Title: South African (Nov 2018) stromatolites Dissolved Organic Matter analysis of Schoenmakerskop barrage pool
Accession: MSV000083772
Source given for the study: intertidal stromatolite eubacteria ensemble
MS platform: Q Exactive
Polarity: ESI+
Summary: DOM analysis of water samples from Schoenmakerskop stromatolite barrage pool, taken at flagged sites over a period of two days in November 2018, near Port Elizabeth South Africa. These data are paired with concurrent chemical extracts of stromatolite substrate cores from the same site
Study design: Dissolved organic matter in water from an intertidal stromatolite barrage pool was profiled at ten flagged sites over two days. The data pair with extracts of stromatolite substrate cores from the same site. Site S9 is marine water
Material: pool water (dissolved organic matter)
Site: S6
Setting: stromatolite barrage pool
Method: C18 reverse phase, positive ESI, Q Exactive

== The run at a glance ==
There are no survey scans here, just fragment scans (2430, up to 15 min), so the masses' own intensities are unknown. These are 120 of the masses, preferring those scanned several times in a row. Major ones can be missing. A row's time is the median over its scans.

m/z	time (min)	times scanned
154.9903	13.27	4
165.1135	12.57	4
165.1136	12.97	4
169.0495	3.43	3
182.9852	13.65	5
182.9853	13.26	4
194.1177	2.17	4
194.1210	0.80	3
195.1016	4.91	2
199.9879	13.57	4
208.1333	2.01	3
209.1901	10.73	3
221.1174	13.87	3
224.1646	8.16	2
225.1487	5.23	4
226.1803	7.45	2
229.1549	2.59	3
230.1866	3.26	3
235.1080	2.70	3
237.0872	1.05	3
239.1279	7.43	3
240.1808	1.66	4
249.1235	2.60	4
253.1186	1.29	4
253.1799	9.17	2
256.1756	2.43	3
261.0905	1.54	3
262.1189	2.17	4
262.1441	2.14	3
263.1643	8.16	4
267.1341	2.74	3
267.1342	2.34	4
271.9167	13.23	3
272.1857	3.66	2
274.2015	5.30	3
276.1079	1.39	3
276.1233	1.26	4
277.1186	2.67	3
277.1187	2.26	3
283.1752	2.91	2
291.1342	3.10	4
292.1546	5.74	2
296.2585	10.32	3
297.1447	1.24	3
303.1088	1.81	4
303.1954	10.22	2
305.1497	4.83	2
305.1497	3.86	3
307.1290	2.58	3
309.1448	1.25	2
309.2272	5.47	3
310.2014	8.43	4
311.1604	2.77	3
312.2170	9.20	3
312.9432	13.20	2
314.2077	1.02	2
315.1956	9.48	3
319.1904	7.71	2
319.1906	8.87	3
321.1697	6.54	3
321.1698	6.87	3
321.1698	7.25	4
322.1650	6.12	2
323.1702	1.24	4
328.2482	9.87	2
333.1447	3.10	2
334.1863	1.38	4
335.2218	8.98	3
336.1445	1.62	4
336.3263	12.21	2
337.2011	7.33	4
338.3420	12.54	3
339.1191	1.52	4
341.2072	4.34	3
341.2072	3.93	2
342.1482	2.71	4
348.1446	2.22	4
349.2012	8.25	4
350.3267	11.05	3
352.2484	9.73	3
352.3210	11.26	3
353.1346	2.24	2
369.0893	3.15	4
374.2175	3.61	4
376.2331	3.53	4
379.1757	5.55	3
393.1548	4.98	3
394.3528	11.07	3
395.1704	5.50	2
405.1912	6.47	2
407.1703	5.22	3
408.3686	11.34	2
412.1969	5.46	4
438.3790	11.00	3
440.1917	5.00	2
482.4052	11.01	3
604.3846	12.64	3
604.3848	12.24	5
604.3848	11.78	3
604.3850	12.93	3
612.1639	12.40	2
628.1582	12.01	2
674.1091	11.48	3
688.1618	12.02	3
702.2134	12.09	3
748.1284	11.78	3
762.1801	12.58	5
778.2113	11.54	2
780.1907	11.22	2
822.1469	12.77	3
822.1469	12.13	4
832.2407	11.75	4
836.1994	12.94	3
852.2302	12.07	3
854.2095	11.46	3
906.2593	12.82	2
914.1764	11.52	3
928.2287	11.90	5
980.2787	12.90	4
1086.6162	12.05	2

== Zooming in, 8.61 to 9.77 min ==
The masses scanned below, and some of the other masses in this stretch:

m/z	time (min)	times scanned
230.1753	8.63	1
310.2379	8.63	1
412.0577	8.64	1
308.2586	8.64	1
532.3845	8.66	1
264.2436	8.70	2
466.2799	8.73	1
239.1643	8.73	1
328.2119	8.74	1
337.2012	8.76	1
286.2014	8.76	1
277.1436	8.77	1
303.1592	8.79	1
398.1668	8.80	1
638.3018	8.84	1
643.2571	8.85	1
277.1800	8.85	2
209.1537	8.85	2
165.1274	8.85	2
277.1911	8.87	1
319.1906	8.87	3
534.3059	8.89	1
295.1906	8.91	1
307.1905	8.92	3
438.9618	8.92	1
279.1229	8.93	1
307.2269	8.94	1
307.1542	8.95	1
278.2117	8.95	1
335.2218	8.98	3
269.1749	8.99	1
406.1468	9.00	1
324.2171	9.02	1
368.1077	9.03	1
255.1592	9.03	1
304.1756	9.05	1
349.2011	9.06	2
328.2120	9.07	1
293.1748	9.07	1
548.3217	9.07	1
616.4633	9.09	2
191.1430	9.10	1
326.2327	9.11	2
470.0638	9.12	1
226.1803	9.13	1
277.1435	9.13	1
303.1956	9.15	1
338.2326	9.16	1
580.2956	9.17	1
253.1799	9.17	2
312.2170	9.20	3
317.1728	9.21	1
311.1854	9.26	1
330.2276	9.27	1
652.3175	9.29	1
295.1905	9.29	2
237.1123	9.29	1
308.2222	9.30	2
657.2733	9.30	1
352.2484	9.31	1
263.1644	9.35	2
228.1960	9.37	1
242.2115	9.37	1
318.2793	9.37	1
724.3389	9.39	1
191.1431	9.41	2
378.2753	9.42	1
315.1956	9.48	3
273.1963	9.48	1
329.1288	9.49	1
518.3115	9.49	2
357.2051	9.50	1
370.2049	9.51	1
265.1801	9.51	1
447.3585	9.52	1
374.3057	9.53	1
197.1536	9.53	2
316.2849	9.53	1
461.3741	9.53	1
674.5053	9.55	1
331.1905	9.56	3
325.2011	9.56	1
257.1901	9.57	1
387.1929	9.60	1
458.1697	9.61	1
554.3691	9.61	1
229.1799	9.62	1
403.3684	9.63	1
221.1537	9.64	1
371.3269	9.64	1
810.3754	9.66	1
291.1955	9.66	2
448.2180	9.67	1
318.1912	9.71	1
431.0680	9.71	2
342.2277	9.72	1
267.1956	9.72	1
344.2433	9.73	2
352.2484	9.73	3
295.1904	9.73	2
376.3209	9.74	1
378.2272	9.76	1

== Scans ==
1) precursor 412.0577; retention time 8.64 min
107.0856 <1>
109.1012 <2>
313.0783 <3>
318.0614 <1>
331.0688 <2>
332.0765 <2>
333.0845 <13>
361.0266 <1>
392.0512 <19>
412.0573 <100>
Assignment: Losses from the precursor: HF to 392.0512. Tentatively Carboxylic acid celecoxib, NS(=O)(=O)c1ccc(-n2nc(C(F)(F)F)cc2-c2ccc(C(=O)O)cc2)cc1 or a related isomer (C17H12F3N3O4S, [M+H]+). Confidence 0.52.
Chance of each structure for C17H12F3N3O4S [M+H]+: Carboxylic acid celecoxib, NS(=O)(=O)c1ccc(-n2nc(C(F)(F)F)cc2-c2ccc(C(=O)O)cc2)cc1, p=42% | none of these, p=58%

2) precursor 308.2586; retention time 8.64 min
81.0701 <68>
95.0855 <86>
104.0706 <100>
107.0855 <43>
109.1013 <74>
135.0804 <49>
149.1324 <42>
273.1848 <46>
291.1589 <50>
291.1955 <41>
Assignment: Likely formula C19H33NO2 ([M+H]+, ion C19H34NO2+). Confidence 0.74.
Chance of each structure for C19H33NO2 [M+H]+: CC(C)=CCCC(C)=CCCC(C)=CCOC(=O)CCCN (in silico), p=6% | CC(C)=CCCC(C)=CCCC(C)=CCOC(=O)NC(C)C, p=4% | CC(C)=CCCC(C)=CCCC(C)=CCNCCCC(=O)O (in silico), p=3% | none of these, p=87%

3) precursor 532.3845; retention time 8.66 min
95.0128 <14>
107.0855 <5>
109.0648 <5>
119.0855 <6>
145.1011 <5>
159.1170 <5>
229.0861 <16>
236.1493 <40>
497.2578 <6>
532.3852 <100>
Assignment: Low-mass fragments fit 159.1170 C12H15+, 145.1011 C11H13+, 119.0855 C9H11+, 107.0855 C8H11+, 95.0128 C5H3O2+.

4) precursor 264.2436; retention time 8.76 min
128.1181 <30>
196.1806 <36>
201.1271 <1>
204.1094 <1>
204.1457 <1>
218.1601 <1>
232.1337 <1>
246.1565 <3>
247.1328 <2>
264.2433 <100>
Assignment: Losses from the precursor: C5H8 to 196.1806. Likely formula C16H29N3 ([M+H]+, ion C16H30N3+). Confidence 0.88.
Chance of each structure for C16H29N3 [M+H]+: 1,2,3-tris(3-methylbut-2-enyl)guanidine, CC(C)=CCN=C(NCC=C(C)C)NCC=C(C)C, p=21% | CC(C)=CCNC(=N)N(CC=C(C)C)CC=C(C)C (in silico), p=13% | none of these, p=66%

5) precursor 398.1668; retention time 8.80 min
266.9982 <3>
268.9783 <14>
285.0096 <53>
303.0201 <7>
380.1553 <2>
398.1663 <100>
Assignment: Reads as siloxane background ion. Confidence 0.95.

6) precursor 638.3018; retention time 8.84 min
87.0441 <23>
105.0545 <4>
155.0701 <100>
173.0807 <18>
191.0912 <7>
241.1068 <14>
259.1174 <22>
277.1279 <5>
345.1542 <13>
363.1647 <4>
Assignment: Likely CC(O)CC(=O)OC(C)CC(=O)OC(C)CC(=O)OC(C)CC(=O)OC(C)CC(=O)OC(C)CC(=O)OC(C)CC(=O)O (C28H44O15, [M+NH4]+). Confidence 0.75. Class: Carboxylic acids and derivatives.
Chance of each structure for C28H44O15 [M+NH4]+: CC(O)CC(=O)OC(C)CC(=O)OC(C)CC(=O)OC(C)CC(=O)OC(C)CC(=O)OC(C)CC(=O)OC(C)CC(=O)O, p=75% | none of these, p=25%

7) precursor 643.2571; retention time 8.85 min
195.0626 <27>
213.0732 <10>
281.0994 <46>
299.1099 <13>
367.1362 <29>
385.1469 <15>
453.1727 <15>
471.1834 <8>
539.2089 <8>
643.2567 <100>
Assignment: Comes out with scan 6, and together they fit one molecule, C28H44O15, as [M+NH4]+ there and [M+Na]+ here. Likely CC(O)CC(=O)OC(C)CC(=O)OC(C)CC(=O)OC(C)CC(=O)OC(C)CC(=O)OC(C)CC(=O)OC(C)CC(=O)O (C28H44O15, [M+Na]+). Confidence 0.80. Class: Carboxylic acids and derivatives.
Chance of each structure for C28H44O15 [M+Na]+: CC(O)CC(=O)OC(C)CC(=O)OC(C)CC(=O)OC(C)CC(=O)OC(C)CC(=O)OC(C)CC(=O)OC(C)CC(=O)O, p=80% | none of these, p=20%

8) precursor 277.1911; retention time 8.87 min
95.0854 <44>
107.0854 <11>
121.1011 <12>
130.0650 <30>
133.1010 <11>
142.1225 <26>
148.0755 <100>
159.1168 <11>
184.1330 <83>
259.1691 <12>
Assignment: Likely formula C16H24N2O2 ([M+H]+, ion C16H25N2O2+). Confidence 0.81.

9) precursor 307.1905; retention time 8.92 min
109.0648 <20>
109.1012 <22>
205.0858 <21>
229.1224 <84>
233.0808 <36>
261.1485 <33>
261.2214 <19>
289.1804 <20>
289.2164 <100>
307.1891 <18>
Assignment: Losses from the precursor: H2O to 289.1804, C2H6O to 261.1485. Ion formula C18H27O4+; adduct and structure open. Confidence 1.00.

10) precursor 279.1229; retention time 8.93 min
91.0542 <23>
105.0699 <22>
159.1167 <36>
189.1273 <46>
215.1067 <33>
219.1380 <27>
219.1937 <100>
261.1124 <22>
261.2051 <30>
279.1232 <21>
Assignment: Losses from the precursor: H2O to 261.1124, CH2O2 + H2O to 215.1067. Low-mass fragments fit 159.1167 C12H15+, 105.0699 C8H9+, 91.0542 C7H7+. Often a marker: 91.0542 (benzyl or tropylium); isomers are possible.

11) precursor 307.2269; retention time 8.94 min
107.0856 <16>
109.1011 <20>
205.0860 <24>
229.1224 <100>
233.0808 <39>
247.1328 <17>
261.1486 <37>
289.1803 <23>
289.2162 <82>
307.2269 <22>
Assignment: Losses from the precursor: H2O to 289.2162. Ion formula C19H31O3+; adduct and structure open. Confidence 1.00.

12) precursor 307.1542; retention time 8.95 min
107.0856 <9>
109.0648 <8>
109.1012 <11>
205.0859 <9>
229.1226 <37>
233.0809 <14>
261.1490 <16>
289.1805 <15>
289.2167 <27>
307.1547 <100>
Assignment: Losses from the precursor: CH2O2 to 261.1490. Likely formula C17H22O5 ([M+H]+, ion C17H23O5+). Confidence 0.80.

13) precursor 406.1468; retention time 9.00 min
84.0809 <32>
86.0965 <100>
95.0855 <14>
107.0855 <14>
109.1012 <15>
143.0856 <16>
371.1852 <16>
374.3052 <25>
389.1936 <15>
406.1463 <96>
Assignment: Low-mass fragments fit 143.0856 C11H11+, 109.1012 C8H13+, 107.0855 C8H11+, 86.0965 C5H12N+, 84.0809 C5H10N+. Often a marker: 86.0965 (leucine or isoleucine immonium), 84.0809 (lysine or pipecolate immonium); isomers are possible.

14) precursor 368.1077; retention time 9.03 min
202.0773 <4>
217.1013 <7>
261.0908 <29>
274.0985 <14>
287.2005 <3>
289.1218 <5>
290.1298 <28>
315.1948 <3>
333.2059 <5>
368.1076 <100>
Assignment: Tentatively CC(C)c1nc(N(C)S(C)(=O)=O)nc(-c2ccc(F)cc2)c1C(=O)O or a related isomer (C16H18FN3O4S, [M+H]+). Confidence 0.51.
Chance of each structure for C16H18FN3O4S [M+H]+: CC(C)c1nc(N(C)S(C)(=O)=O)nc(-c2ccc(F)cc2)c1C(=O)O, p=28% | none of these, p=72%

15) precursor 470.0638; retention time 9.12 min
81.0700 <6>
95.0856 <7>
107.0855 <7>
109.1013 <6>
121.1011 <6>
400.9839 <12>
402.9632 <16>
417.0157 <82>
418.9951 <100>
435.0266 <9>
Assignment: Low-mass fragments fit 109.1013 C8H13+, 107.0855 C8H11+, 95.0856 C7H11+, 81.0700 C6H9+.

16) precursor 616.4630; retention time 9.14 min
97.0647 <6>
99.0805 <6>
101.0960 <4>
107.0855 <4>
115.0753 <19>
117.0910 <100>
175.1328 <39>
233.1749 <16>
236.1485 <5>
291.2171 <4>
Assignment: [M+NH4]+ of C30H62O11; best candidate, uncertain: PPG (10), CC(O)COC(C)COC(C)COC(C)COC(C)COC(C)COC(C)COC(C)COC(C)COC(C)CO. Confidence 0.67.
Chance of each structure for C30H62O11 [M+NH4]+: PPG (10), CC(O)COC(C)COC(C)COC(C)COC(C)COC(C)COC(C)COC(C)COC(C)COC(C)CO, p=67% | CC(O)COC(C)COC(C)COC(C)COC(C)COCC(C)OCC(C)OCC(C)OCC(C)OCC(C)O, p=7% | none of these, p=26%

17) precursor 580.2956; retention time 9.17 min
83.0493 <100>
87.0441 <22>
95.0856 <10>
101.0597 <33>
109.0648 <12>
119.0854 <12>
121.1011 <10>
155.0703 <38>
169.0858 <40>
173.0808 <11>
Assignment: Likely formula C26H42O13 ([M+NH4]+, ion C26H46NO13+). Confidence 0.78.

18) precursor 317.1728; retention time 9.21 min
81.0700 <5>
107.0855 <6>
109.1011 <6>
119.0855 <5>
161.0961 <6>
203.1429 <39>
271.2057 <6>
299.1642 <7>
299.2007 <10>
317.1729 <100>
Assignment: Low-mass fragments fit 119.0855 C9H11+, 109.1011 C8H13+, 107.0855 C8H11+, 81.0700 C6H9+. Tentative formulas, best first: C17H26NaO4+, score 0.11.

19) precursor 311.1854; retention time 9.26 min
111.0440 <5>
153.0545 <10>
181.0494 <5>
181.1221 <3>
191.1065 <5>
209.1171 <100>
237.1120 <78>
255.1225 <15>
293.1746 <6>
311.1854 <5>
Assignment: Losses from the precursor: C4H8 to 255.1225. Likely formula C17H26O5 ([M+H]+, ion C17H27O5+). Confidence 0.83.

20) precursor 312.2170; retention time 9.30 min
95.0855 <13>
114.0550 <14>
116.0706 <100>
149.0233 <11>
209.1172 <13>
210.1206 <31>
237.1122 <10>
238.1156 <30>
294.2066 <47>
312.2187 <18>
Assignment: Losses from the precursor: H2O to 294.2066. Likely formula C17H29NO4 ([M+H]+, ion C17H30NO4+). Confidence 0.80. Class: Carboxylic acids and derivatives.

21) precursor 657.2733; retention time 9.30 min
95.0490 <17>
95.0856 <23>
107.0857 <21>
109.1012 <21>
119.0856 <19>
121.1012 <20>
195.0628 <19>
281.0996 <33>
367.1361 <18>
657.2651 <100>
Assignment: Low-mass fragments fit 119.0856 C9H11+, 109.1012 C8H13+, 107.0857 C8H11+, 95.0856 C7H11+, 95.0490 C6H7O+. Tentative formulas, best first: C29H46NaO15+, score 0.20.

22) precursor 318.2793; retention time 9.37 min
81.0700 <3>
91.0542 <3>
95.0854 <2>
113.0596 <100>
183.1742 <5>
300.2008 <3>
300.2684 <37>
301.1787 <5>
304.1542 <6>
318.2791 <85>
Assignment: Losses from the precursor: H2O to 300.2684. Ion formula C21H36NO+; adduct and structure open.

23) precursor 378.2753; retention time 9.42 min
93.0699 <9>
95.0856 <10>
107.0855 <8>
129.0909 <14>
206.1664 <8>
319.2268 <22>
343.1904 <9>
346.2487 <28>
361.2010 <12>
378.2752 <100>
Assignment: Losses from the precursor: CH4O to 346.2487. Likely formula C21H35N3O3 ([M+H]+, ion C21H36N3O3+). A better scan would help confirm this. Confidence 0.91.

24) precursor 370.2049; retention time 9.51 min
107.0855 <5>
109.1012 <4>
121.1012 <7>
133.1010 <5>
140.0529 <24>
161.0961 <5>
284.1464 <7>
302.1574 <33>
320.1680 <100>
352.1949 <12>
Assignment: Likely formula C19H31NO4S ([M+H]+, ion C19H32NO4S+). Confidence 0.83.

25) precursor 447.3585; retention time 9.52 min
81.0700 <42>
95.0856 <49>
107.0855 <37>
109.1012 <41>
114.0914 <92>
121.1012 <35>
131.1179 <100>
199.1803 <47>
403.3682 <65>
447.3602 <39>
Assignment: Losses from the precursor: CO2 to 403.3682. Likely formula C27H46N2O3 ([M+H]+, ion C27H47N2O3+). Confidence 0.74.

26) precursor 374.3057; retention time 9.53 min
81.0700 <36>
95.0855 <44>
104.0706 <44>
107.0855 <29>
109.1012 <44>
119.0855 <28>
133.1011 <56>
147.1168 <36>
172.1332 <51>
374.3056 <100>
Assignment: Ion formula probably C24H40NO2+. Confidence 0.76.

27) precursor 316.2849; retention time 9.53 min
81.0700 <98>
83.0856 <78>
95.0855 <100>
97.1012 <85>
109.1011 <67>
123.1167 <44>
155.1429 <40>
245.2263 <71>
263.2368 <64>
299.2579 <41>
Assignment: Ion formula C18H38NO3+; adduct and structure open. Confidence 1.00.

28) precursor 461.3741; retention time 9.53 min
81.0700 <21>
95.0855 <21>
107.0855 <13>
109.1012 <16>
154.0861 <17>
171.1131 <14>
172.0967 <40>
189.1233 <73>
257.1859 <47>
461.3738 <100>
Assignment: Likely formula C28H48N2O3 ([M+H]+, ion C28H49N2O3+). Confidence 0.77.

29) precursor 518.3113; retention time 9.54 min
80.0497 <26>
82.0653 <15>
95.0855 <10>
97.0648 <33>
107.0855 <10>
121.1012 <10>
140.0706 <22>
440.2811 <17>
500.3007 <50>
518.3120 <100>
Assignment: Ion formula C29H44NO7+; adduct and structure open. Confidence 0.97.

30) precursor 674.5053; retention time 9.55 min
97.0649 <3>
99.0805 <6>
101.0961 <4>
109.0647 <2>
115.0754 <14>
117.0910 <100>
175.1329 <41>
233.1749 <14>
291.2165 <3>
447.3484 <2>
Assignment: Likely PPG (11), CC(O)COC(C)COC(C)COC(C)COC(C)COC(C)COC(C)COC(C)COC(C)COC(C)COC(C)CO (C33H68O12, [M+NH4]+). Confidence 0.71. Class: Organooxygen compounds.
Chance of each structure for C33H68O12 [M+NH4]+: PPG (11), CC(O)COC(C)COC(C)COC(C)COC(C)COC(C)COC(C)COC(C)COC(C)COC(C)COC(C)CO, p=71% | none of these, p=29%

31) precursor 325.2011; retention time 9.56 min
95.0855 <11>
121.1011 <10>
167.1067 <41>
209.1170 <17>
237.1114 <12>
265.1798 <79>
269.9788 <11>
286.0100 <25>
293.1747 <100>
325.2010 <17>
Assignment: Losses from the precursor: CH4O to 293.1747, C2H4O2 to 265.1798. Likely formula C18H28O5 ([M+H]+, ion C18H29O5+). Confidence 0.89.

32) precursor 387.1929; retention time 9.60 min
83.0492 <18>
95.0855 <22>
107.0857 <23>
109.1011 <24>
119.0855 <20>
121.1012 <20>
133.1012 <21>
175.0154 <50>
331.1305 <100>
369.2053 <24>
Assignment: Losses from the precursor: C4H8 to 331.1305. Ion formula probably C21H32KO4+. Confidence 0.66.

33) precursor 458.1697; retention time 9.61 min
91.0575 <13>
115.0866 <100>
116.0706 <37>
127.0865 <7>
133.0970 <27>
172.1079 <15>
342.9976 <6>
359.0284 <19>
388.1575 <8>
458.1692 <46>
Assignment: Reads as siloxane background ion. A better scan would help confirm this. Confidence 0.93.

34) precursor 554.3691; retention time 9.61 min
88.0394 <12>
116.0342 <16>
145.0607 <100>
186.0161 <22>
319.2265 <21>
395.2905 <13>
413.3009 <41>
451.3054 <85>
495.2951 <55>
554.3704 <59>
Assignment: Losses from the precursor: C3H9N to 495.2951. Ion formula probably C30H52NO8+. The call may need more than this one scan. Confidence 0.50.

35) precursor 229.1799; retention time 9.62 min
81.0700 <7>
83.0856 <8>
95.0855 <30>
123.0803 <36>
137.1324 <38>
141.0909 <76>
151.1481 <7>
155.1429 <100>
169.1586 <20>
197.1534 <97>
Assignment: Likely formula C13H24O3 ([M+H]+, ion C13H25O3+). Confidence 0.99.

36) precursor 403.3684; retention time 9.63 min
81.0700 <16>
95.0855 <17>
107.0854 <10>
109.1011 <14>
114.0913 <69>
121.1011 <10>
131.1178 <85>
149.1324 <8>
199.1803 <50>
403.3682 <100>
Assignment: Likely formula C26H46N2O ([M+H]+, ion C26H47N2O+). Confidence 0.98.
Chance of each structure for C26H46N2O [M+H]+: CC(=O)NCCCCN(CC=C(C)C)CC=C(C)CCC=C(C)CCC=C(C)C (in silico), p=16% | none of these, p=84%

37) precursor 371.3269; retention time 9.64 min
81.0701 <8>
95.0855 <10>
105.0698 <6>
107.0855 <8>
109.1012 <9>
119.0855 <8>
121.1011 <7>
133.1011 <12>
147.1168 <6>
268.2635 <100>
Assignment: Ion formula C21H43N2O3+; adduct and structure open. Confidence 1.00. Class: Carboxylic acids and derivatives.

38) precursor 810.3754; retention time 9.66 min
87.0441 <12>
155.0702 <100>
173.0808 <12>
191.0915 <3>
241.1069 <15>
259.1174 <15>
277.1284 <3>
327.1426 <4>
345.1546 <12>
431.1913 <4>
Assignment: Likely CC(O)CC(=O)OC(C)CC(=O)OC(C)CC(=O)OC(C)CC(=O)OC(C)CC(=O)OC(C)CC(=O)OC(C)CC(=O)OC(C)CC(=O)OC(C)CC(=O)O (C36H56O19, [M+NH4]+). Confidence 0.75. Class: Carboxylic acids and derivatives.
Chance of each structure for C36H56O19 [M+NH4]+: CC(O)CC(=O)OC(C)CC(=O)OC(C)CC(=O)OC(C)CC(=O)OC(C)CC(=O)OC(C)CC(=O)OC(C)CC(=O)OC(C)CC(=O)OC(C)CC(=O)O, p=75% | none of these, p=25%

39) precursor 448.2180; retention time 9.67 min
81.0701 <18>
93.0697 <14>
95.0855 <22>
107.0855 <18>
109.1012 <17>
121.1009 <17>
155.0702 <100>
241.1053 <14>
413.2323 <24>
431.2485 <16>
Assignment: Likely formula C20H30O10 ([M+NH4]+, ion C20H34NO10+). A better scan would help confirm this. Confidence 0.90.
Chance of each structure for C20H30O10 [M+NH4]+: CC1CC(=O)OC(C)CC(=O)OC(C)CC(=O)OC(C)CC(=O)OC(C)CC(=O)O1, p=38% | none of these, p=62%

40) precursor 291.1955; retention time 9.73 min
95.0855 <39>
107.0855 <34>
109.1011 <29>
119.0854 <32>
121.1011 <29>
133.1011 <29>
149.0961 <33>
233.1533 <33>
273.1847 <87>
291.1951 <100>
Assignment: Level 3: related to the [M+H-2H2O]+ ion of Dihydroartemisinin, CC1CCC2C(C)C(O)OC3OC4(C)CCC1C32OO4, with +C3H6 (+42.0470 Da). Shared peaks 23, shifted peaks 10. Ion formula C18H27O3+. Treat the relationship as a lead only.

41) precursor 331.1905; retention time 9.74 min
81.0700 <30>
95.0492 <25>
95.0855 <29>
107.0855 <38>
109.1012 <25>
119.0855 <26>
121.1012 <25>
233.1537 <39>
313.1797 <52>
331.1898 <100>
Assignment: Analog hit: 1-Naphthalenecarboxylic acid, 5-[2-(3-furanyl)ethyl]decahydro-1,4a-dimethyl-6-methylene-, (1S,4aS,5R)- | C=C1CCC2C(C)(C(=O)O)CCCC2(C)C1CCc1ccoc1 | [M+H]+ | delta +13.9793 | +O -H2. 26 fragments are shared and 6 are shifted. Formula C20H26O4, [M+H]+. Treat the relationship as a lead only.

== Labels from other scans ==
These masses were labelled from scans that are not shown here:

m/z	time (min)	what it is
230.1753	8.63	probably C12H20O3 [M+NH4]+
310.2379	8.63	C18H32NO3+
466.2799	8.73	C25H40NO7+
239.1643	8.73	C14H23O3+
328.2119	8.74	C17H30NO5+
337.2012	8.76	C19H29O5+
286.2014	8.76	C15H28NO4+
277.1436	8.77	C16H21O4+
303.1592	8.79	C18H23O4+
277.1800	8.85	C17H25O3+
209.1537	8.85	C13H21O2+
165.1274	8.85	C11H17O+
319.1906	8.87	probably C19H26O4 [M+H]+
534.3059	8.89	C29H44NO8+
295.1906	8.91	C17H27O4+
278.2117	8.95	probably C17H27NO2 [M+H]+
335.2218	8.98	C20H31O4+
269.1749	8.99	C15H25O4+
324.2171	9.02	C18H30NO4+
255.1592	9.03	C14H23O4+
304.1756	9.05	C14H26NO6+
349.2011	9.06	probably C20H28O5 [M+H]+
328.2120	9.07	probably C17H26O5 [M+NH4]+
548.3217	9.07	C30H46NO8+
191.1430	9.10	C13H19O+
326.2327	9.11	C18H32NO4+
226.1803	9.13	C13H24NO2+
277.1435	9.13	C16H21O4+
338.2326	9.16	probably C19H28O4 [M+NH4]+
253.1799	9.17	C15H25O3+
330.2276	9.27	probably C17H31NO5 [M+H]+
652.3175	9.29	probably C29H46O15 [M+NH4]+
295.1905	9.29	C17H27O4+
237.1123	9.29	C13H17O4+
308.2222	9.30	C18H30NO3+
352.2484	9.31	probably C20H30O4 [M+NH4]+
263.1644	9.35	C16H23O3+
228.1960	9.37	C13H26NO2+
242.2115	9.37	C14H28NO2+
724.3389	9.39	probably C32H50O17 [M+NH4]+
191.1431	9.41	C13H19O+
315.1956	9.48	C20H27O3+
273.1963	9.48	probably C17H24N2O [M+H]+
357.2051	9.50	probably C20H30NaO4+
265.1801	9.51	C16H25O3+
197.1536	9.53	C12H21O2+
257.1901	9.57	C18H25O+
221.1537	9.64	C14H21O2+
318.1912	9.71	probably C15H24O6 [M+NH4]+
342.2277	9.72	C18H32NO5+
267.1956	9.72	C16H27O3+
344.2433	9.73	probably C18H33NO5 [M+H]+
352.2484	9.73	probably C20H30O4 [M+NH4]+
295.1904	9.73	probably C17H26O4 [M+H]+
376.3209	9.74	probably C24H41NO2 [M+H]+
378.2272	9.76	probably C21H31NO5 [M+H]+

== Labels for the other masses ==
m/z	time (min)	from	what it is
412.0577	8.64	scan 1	tentatively Carboxylic acid celecoxib or an isomer, C17H12F3N3O4S [M+H]+
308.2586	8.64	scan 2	probably C19H33NO2 [M+H]+
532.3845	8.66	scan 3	no label
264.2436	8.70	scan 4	probably C16H29N3 [M+H]+
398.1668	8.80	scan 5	probably a siloxane background ion
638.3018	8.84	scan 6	likely CC(O)CC(=O)OC(C)CC(=O)OC(C)CC(=O)OC(C)CC(=O)OC(C)CC(=O)OC(C)CC(=O)OC(C)CC(=O)O, C28H44O15 [M+NH4]+, usually a lab contaminant
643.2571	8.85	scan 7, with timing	probably [M+Na]+ of the molecule that gives 638.3018 (C28H44O15), usually a lab contaminant
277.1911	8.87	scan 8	probably C16H24N2O2 [M+H]+
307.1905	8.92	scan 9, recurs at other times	C18H27O4+ (perhaps background, or a peak's tail)
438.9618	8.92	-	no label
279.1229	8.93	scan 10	no label
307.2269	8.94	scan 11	C19H31O3+
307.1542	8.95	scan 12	probably C17H22O5 [M+H]+
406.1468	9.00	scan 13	no label
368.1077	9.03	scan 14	tentatively CC(C)c1nc(N(C)S(C)(=O)=O)nc(-c2ccc(F)cc2)c1C(=O)O or an isomer, C16H18FN3O4S [M+H]+
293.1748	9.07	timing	probably [M+H-H2O]+ of the molecule that gives 328.2120 (C17H26O5)
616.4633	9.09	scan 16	tentatively PPG (10), C30H62O11 [M+NH4]+, usually a lab contaminant
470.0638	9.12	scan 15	no label
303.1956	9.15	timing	probably [M+H-H2O]+ of the molecule that gives 338.2326 (C19H28O4)
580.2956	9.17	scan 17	probably C26H42O13 [M+NH4]+
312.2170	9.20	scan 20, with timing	probably [M+H-H2O]+ of the molecule that gives 330.2276 (C17H31NO5)
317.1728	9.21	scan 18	no label
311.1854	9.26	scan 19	probably C17H26O5 [M+H]+
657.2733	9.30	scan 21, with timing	probably [M+Na]+ of the molecule that gives 652.3175 (C29H46O15)
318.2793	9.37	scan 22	probably C21H36NO+
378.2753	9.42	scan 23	probably C21H35N3O3 [M+H]+
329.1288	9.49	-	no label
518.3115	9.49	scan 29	C29H44NO7+
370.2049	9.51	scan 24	probably C19H31NO4S [M+H]+
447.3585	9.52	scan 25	probably C27H46N2O3 [M+H]+
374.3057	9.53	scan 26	tentatively C24H40NO2+
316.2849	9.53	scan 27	C18H38NO3+
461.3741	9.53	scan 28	probably C28H48N2O3 [M+H]+
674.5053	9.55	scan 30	likely PPG (11), C33H68O12 [M+NH4]+, usually a lab contaminant
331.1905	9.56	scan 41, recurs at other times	probably C20H26O4 [M+H]+ (perhaps background, or a peak's tail)
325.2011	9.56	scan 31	probably C18H28O5 [M+H]+
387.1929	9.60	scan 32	tentatively C21H32KO4+
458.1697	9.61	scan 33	probably a siloxane background ion
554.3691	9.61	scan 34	tentatively C30H52NO8+
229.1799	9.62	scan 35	probably C13H24O3 [M+H]+
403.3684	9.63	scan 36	probably C26H46N2O [M+H]+
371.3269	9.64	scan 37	C21H43N2O3+
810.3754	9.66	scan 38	likely CC(O)CC(=O)OC(C)CC(=O)OC(C)CC(=O)OC(C)CC(=O)OC(C)CC(=O)OC(C)CC(=O)OC(C)CC(=O)OC(C)CC(=O)OC(C)CC(=O)O, C36H56O19 [M+NH4]+, usually a lab contaminant
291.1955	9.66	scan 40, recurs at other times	C18H27O3+ (perhaps background, or a peak's tail)
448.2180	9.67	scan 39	probably C20H30O10 [M+NH4]+
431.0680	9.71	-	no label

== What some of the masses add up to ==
- At 8.84 min, 2 masses probably come from one molecule, likely CC(O)CC(=O)OC(C)CC(=O)OC(C)CC(=O)OC(C)CC(=O)OC(C)CC(=O)OC(C)CC(=O)OC(C)CC(=O)O (C28H44O15), usually a lab contaminant: 638.3018 [M+NH4]+ and 643.2571 [M+Na]+.
- At 9.07 min, 2 masses probably come from one molecule, C17H26O5: 328.2120 [M+NH4]+ and 293.1748 [M+H-H2O]+.
- At 9.16 min, 2 masses probably come from one molecule, C19H28O4: 338.2326 [M+NH4]+ and 303.1956 [M+H-H2O]+.
- At 9.27 min, 2 masses probably come from one molecule, C17H31NO5: 330.2276 [M+H]+ and 312.2170 [M+H-H2O]+.
- At 9.29 min, 2 masses probably come from one molecule, C29H46O15: 652.3175 [M+NH4]+ and 657.2733 [M+Na]+.